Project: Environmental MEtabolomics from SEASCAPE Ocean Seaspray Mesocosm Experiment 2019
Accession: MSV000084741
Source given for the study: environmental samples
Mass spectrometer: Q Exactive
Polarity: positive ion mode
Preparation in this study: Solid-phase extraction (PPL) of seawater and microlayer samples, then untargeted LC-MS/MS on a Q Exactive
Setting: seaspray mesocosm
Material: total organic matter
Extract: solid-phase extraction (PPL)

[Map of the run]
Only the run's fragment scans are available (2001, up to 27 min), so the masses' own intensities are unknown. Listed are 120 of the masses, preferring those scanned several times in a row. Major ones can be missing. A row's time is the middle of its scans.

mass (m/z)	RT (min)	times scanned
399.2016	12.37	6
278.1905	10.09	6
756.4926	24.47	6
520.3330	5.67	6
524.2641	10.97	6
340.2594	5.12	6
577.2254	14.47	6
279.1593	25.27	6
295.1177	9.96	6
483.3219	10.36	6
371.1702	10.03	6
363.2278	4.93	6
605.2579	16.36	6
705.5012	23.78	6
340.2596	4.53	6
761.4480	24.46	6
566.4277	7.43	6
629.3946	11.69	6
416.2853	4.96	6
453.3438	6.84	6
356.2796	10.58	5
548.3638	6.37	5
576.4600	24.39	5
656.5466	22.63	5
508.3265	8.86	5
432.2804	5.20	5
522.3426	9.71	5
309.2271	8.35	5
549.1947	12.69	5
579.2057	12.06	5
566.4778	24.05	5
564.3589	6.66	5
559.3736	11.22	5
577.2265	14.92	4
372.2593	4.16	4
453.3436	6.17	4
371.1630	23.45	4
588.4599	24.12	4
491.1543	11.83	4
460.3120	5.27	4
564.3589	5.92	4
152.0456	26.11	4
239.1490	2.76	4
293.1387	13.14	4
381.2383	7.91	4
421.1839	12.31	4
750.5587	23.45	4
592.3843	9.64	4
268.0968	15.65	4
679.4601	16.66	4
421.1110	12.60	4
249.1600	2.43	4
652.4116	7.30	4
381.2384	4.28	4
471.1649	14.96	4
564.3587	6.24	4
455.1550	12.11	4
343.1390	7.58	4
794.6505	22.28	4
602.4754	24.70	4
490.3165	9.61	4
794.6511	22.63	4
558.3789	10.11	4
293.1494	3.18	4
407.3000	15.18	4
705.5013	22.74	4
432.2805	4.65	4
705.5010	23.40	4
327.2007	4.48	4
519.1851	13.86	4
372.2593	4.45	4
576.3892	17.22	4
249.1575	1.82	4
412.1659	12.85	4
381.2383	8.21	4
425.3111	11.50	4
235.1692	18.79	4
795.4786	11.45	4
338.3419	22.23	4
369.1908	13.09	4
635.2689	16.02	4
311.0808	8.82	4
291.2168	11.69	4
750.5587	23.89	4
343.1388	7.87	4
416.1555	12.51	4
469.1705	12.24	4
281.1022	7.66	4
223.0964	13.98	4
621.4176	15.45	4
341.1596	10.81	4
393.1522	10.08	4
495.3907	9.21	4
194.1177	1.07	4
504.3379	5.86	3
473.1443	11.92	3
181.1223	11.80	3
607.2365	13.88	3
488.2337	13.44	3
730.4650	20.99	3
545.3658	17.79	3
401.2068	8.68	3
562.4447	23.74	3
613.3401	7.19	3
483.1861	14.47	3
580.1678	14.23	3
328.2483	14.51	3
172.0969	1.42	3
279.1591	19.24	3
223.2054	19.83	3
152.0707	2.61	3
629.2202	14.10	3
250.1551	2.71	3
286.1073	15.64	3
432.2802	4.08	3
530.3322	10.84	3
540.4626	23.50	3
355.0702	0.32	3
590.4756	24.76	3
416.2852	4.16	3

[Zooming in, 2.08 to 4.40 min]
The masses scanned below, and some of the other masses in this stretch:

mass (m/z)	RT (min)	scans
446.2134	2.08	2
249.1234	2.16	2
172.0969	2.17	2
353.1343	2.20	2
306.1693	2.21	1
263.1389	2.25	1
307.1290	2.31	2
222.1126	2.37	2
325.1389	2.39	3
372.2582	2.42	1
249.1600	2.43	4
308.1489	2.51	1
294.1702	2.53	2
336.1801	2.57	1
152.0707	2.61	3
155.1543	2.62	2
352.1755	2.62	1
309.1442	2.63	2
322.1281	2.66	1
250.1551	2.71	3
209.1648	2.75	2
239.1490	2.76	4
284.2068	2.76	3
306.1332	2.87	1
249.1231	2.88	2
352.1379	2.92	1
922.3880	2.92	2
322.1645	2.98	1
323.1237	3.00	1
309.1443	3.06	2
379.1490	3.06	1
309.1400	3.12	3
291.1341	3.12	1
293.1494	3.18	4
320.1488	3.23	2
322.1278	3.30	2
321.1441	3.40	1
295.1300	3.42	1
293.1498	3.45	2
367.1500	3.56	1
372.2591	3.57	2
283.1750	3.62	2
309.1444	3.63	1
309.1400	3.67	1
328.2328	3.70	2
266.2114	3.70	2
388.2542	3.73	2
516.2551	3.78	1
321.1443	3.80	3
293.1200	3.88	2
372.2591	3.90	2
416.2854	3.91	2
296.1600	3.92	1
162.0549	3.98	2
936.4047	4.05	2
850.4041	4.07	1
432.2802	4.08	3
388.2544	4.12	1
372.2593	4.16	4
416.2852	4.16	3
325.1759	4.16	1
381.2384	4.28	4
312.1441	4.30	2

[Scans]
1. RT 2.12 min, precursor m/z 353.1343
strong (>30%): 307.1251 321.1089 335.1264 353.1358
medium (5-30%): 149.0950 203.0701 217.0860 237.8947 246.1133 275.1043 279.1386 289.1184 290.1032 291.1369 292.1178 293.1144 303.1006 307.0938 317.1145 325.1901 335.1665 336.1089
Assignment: Best ion formula, uncertain: C16H21N2O7+.

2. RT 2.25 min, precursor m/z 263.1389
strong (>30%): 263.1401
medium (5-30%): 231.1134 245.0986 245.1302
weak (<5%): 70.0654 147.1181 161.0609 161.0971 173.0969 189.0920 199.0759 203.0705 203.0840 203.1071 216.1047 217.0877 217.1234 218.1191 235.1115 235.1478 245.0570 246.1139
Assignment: Best ion formula, uncertain: C14H19N2O3+.

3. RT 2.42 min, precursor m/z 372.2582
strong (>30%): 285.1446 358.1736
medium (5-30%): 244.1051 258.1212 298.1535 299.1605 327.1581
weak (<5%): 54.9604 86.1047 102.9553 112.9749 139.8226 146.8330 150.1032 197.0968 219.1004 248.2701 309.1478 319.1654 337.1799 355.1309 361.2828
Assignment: Ion formula C16H38NO8+; adduct and structure open. A better scan would help confirm this.

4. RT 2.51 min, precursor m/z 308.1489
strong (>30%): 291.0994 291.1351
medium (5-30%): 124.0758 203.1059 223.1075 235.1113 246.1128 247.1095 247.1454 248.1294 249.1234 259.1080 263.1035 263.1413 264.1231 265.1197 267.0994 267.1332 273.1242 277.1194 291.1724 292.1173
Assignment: Best ion formula, uncertain: C16H22NO5+. The call may need more than this one scan. Much of the strong signal is not assigned to this ion.

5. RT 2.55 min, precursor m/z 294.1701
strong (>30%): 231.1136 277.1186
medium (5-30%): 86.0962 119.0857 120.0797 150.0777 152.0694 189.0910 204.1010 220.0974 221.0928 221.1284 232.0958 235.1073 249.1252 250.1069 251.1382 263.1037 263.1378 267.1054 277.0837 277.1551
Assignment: Reads as metal adduct ion. A better scan would help confirm this.

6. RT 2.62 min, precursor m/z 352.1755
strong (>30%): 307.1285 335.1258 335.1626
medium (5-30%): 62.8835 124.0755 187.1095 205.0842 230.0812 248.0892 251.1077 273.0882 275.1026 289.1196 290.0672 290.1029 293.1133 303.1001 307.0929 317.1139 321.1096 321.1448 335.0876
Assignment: Best ion formula, uncertain: C18H26NO6+. The call may need more than this one scan. Much of the strong signal is not assigned to this ion.

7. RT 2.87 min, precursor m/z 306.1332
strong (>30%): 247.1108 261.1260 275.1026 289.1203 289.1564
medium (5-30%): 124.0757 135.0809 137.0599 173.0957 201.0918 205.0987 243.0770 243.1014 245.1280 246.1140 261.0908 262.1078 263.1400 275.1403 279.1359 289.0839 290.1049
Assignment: Low-mass fragments fit 137.0599 C8H9O2+, 135.0809 C9H11O+, 124.0757 C7H10NO+.

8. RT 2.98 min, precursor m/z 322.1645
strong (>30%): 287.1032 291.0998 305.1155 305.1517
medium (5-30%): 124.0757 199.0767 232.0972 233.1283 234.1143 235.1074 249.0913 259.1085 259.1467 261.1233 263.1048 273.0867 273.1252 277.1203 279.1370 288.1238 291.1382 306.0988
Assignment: Best ion formula, uncertain: C17H24NO5+. The call may need more than this one scan. Much of the strong signal is not assigned to this ion.

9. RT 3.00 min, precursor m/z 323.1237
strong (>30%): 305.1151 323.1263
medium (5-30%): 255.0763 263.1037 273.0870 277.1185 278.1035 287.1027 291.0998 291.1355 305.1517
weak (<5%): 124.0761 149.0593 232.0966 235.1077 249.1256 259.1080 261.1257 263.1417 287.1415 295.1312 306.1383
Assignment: Precursor loses 2 H2O to 287.1027, CH2O2 to 277.1185. Low-mass fragments fit 124.0761 C7H10NO+.

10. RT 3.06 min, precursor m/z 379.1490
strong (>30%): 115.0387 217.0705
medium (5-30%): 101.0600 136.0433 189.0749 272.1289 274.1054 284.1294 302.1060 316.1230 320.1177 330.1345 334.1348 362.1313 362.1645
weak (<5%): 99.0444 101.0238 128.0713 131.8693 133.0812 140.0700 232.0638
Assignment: Low-mass fragments fit 115.0387 C5H7O3+, 101.0600 C5H9O2+.

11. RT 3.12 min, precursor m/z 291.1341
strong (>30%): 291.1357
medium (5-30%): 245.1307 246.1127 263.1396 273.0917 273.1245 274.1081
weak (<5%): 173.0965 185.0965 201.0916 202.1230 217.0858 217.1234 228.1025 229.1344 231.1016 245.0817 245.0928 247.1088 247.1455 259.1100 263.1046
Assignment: Precursor loses NH3 to 274.1081, H2O to 273.1245, CO to 263.1396, CH3NO to 246.1127.

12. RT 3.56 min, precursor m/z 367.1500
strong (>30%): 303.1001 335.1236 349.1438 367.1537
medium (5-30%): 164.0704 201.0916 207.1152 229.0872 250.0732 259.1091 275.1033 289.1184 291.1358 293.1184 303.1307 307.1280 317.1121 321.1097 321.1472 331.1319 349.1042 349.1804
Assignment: Precursor loses CH4O to 335.1236, C2H4O2 to 307.1280.

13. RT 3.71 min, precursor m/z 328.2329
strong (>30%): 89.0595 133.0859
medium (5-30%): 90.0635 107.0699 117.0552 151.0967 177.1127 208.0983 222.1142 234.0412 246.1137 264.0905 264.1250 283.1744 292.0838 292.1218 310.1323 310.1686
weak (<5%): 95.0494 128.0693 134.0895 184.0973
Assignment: C14H34NO7+; most likely C14H30O7 as [M+NH4]+. No structure assigned. Class: Organooxygen compounds.
Possible structures for C14H30O7 [M+NH4]+ (probability): CCOCCOCCOCCOCCOCCOCCO, p=0.48 | CCC(O)COCCOCCOCCOCCOCCO, p=0.03 | none of these, p=0.49
Peak formulas, by exact mass: 89.0595 C4H9O2+ | 95.0494 C6H7O+ | 107.0699 C4H11O3+ | 117.0552 C5H9O3+ | 133.0859 C6H13O3+ | 151.0967 C6H15O4+ | 177.1127 C8H17O4+ | 283.1744 C12H27O7+

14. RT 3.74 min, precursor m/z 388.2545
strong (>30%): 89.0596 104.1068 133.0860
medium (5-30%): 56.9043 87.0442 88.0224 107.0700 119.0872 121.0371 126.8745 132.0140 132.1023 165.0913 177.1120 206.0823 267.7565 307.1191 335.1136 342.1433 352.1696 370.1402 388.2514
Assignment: Best ion formula, uncertain: C16H38NO9+.
Peak formulas, by exact mass: 87.0442 C4H7O2+ | 89.0596 C4H9O2+ | 107.0700 C4H11O3+ | 133.0860 C6H13O3+ | 165.0913 C10H13O2+ | 177.1120 C8H17O4+ | 388.2514 C16H38NO9+ precursor

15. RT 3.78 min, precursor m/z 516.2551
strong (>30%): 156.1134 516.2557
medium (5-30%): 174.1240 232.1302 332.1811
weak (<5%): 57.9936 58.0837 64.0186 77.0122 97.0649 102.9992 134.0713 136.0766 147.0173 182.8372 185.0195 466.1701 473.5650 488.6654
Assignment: Low-mass fragments fit 174.1240 C7H16N3O2+, 156.1134 C7H14N3O+, 134.0713 C7H8N3+, 97.0649 C6H9O+, 64.0186 C4H2N+. Ranked ion formulas (unconfirmed): C23H38N3O10+ 0.19.

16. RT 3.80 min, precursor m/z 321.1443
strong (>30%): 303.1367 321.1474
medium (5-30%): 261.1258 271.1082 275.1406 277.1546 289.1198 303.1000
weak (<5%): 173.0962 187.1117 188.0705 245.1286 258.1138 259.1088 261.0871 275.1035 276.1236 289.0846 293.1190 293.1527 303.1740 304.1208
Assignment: Precursor loses CO2 to 277.1546, CH3NO to 276.1236, C2H6O to 275.1035.

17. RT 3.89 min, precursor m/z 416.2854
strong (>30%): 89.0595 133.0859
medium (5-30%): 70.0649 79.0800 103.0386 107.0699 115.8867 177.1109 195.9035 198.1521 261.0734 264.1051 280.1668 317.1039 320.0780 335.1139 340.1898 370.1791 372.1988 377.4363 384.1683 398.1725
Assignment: Best ion formula, uncertain: C18H42NO9+.
Peak formulas, by exact mass: 89.0595 C4H9O2+ | 103.0386 C4H7O3+ | 107.0699 C4H11O3+ | 133.0859 C6H13O3+

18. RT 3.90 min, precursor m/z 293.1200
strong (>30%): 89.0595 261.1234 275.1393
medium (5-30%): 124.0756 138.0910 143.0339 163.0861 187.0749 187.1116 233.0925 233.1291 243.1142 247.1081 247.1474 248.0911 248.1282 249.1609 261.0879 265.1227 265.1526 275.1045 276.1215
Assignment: Low-mass fragments fit 163.0861 C9H11N2O+, 138.0910 C8H12NO+, 124.0756 C7H10NO+, 89.0595 C4H9O2+. Often a marker: 89.0595 (polyethylene glycol unit); isomers are possible.

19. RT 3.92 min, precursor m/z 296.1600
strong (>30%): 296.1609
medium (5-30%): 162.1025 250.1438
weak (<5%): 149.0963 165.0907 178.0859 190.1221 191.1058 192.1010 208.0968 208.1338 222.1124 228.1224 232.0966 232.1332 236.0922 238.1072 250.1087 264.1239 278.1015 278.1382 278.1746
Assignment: Low-mass fragments fit 162.1025 C9H12N3+, 149.0963 C10H13O+. Ranked ion formulas (unconfirmed): C14H22N3O4+ 0.17.

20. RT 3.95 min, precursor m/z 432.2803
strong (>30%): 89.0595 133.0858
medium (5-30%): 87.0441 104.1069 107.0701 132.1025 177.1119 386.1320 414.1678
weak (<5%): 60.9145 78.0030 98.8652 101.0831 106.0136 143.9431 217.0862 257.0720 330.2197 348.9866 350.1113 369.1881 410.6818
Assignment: Likely Nonaethylene glycol, OCCOCCOCCOCCOCCOCCOCCOCCOCCO (C18H38O10, [M+NH4]+). Class: Organooxygen compounds.
Possible structures for C18H38O10 [M+NH4]+ (probability): Nonaethylene glycol, OCCOCCOCCOCCOCCOCCOCCOCCOCCO, p=0.83 | none of these, p=0.17
Peak formulas, by exact mass: 87.0441 C4H7O2+ | 89.0595 C4H9O2+ from *CCOCCO | 107.0701 C4H11O3+ from *OCCOCCO | 133.0858 C6H13O3+ from *CCOCCOCCO | 177.1119 C8H17O4+ from *CCOCCOCCOCCO

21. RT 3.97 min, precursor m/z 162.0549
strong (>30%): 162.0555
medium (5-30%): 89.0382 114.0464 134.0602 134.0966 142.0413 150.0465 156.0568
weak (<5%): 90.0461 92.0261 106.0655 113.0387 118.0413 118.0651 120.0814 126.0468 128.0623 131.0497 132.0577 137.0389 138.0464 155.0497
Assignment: Ion formula C9H8NO2+; adduct and structure open.

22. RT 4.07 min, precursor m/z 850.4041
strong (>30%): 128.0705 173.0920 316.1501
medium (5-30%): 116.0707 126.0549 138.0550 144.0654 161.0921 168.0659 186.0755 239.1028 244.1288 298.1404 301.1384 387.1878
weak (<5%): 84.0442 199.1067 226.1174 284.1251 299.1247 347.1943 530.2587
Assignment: C35H60N7O17+; most likely C35H59N7O17 as [M+H]+. No structure assigned. Class: Carboxylic acids and derivatives.
Peak formulas, by exact mass: 116.0707 C5H10NO2+ | 126.0549 C6H8NO2+ | 128.0705 C6H10NO2+ | 138.0550 C7H8NO2+ | 144.0654 C6H10NO3+ | 161.0921 C6H13N2O3+ | 168.0659 C8H10NO3+ | 173.0920 C7H13N2O3+ | 186.0755 C8H12NO4+ | 239.1028 C11H15N2O4+ | 244.1288 C10H18N3O4+ | 301.1384 C13H21N2O6+ | 316.1501 C13H22N3O6+ | 387.1878 C16H27N4O7+

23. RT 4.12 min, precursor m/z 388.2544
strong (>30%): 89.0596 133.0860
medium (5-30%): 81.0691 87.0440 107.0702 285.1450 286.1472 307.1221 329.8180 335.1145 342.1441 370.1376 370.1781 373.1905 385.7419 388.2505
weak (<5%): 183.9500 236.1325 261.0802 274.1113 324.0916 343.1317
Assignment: Likely Octaethylene glycol, OCCOCCOCCOCCOCCOCCOCCOCCO (C16H34O9, [M+NH4]+).
Possible structures for C16H34O9 [M+NH4]+ (probability): Octaethylene glycol, OCCOCCOCCOCCOCCOCCOCCOCCO, p=0.83 | none of these, p=0.17
Peak formulas, by exact mass: 81.0691 C6H9+ | 87.0440 C4H7O2+ | 89.0596 C4H9O2+ from *CCOCCO | 107.0702 C4H11O3+ from *OCCOCCO | 133.0860 C6H13O3+ from *CCOCCOCCO | 388.2505 C16H38NO9+ precursor

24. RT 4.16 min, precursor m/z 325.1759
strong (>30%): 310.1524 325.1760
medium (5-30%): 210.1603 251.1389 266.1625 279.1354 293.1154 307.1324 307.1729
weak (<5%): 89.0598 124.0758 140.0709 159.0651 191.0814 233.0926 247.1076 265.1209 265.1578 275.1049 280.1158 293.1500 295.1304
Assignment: Best ion formula, uncertain: C16H25N2O5+.
Peak formulas, by exact mass: 89.0598 C4H9O2+ | 124.0758 C7H10NO+ | 140.0709 C7H10NO2+ | 159.0651 C7H11O4+ | 191.0814 C10H11N2O2+ | 247.1076 C13H15N2O3+ | 251.1389 C13H19N2O3+ | 266.1625 C14H22N2O3+• | 293.1500 C15H21N2O4+ | 310.1524 C15H22N2O5+• | 325.1760 C16H25N2O5+ precursor

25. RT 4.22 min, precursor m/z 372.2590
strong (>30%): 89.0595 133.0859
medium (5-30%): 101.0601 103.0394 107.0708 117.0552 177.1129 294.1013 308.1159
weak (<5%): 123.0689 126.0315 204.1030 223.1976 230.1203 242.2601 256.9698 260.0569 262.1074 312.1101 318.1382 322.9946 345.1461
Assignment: C16H38NO8+; most likely C16H34O8 as [M+NH4]+. No structure assigned.
Possible structures for C16H34O8 [M+NH4]+ (probability): CCOCCOCCOCCOCCOCCOCCOCCO, p=0.12 | none of these, p=0.88
Peak formulas, by exact mass: 89.0595 C4H9O2+ | 101.0601 C5H9O2+ | 103.0394 C4H7O3+ | 107.0708 C4H11O3+ | 117.0552 C5H9O3+ | 133.0859 C6H13O3+ | 177.1129 C8H17O4+

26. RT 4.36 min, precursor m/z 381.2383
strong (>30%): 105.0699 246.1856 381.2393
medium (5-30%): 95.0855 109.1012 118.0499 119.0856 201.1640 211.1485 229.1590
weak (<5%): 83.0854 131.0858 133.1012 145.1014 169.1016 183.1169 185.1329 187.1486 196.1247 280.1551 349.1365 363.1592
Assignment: Ranked ion formulas (unconfirmed): C20H33N2O5+ 0.73. If right, neutral C20H32N2O5, [M+H]+. If C20H33N2O5+: fragment formulas: 280.1551 C15H22NO4+, 246.1856 C16H24NO+, 229.1590 C16H21O+, 201.1640 C15H21+, 187.1486 C14H19+, 185.1329 C14H17+, 169.1016 C13H13+, 145.1014 C11H13+, 131.0858 C10H11+, 119.0856 C9H11+, 118.0499 C4H8NO3+, 109.1012 C8H13+, 105.0699 C8H9+, 95.0855 C7H11+, 83.0854 C6H11+.

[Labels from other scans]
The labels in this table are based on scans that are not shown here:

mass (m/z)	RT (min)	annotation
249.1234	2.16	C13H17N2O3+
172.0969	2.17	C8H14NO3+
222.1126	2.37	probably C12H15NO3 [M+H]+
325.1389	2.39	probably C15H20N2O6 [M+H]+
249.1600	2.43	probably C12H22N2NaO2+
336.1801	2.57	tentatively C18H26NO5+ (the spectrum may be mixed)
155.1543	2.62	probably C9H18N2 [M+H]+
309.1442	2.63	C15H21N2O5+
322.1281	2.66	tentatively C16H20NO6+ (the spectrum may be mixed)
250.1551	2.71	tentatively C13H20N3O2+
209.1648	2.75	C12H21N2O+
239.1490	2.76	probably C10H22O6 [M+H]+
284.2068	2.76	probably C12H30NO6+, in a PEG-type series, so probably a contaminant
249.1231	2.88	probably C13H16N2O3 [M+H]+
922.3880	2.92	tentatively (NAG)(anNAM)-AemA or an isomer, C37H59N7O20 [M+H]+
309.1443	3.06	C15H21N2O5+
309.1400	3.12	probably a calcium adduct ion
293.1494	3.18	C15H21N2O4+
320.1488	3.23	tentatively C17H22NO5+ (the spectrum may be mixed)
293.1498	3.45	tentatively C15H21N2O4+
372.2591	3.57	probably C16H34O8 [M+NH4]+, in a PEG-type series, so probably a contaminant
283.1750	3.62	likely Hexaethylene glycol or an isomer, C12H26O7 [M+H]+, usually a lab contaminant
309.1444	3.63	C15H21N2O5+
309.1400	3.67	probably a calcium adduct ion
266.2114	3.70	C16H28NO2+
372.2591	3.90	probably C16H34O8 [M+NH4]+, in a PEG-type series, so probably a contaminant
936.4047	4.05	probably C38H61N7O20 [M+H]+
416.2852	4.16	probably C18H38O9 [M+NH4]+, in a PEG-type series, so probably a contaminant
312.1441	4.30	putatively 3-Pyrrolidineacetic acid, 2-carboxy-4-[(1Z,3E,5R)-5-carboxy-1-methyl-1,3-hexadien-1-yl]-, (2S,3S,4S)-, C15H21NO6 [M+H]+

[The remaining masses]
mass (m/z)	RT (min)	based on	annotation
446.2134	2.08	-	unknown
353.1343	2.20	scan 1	tentatively C16H21N2O7+
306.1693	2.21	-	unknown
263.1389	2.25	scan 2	tentatively C14H19N2O3+
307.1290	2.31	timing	probably [M+H-H2O]+ of the molecule that gives 325.1389 (C15H20N2O6)
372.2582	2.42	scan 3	probably C16H38NO8+
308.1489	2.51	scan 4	tentatively C16H22NO5+ (the spectrum may be mixed)
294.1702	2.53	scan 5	probably a metal adduct ion
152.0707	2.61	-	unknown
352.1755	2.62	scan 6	tentatively C18H26NO6+ (the spectrum may be mixed)
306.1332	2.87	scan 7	unknown
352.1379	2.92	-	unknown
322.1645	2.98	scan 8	tentatively C17H24NO5+ (the spectrum may be mixed)
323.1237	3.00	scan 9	unknown
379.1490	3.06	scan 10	unknown
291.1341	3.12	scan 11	unknown
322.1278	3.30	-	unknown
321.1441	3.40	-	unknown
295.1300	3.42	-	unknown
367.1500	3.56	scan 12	unknown
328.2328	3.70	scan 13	probably C14H30O7 [M+NH4]+, in a PEG-type series, so probably a contaminant
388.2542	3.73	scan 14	tentatively C16H38NO9+
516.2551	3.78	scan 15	unknown
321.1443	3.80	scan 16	unknown
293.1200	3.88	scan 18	unknown
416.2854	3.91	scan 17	tentatively C18H42NO9+, in a PEG-type series, so probably a contaminant
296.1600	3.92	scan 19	unknown
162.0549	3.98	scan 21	probably C9H8NO2+
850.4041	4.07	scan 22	probably C35H59N7O17 [M+H]+
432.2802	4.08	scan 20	likely Nonaethylene glycol, C18H38O10 [M+NH4]+, usually a lab contaminant
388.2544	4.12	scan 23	likely Octaethylene glycol, C16H34O9 [M+NH4]+, usually a lab contaminant
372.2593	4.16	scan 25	probably C16H34O8 [M+NH4]+, in a PEG-type series, so probably a contaminant
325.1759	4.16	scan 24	tentatively C16H25N2O5+
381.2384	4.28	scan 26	unknown

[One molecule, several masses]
- At 2.39 min, 2 masses probably come from one molecule, C15H20N2O6: 325.1389 [M+H]+ and 307.1290 [M+H-H2O]+.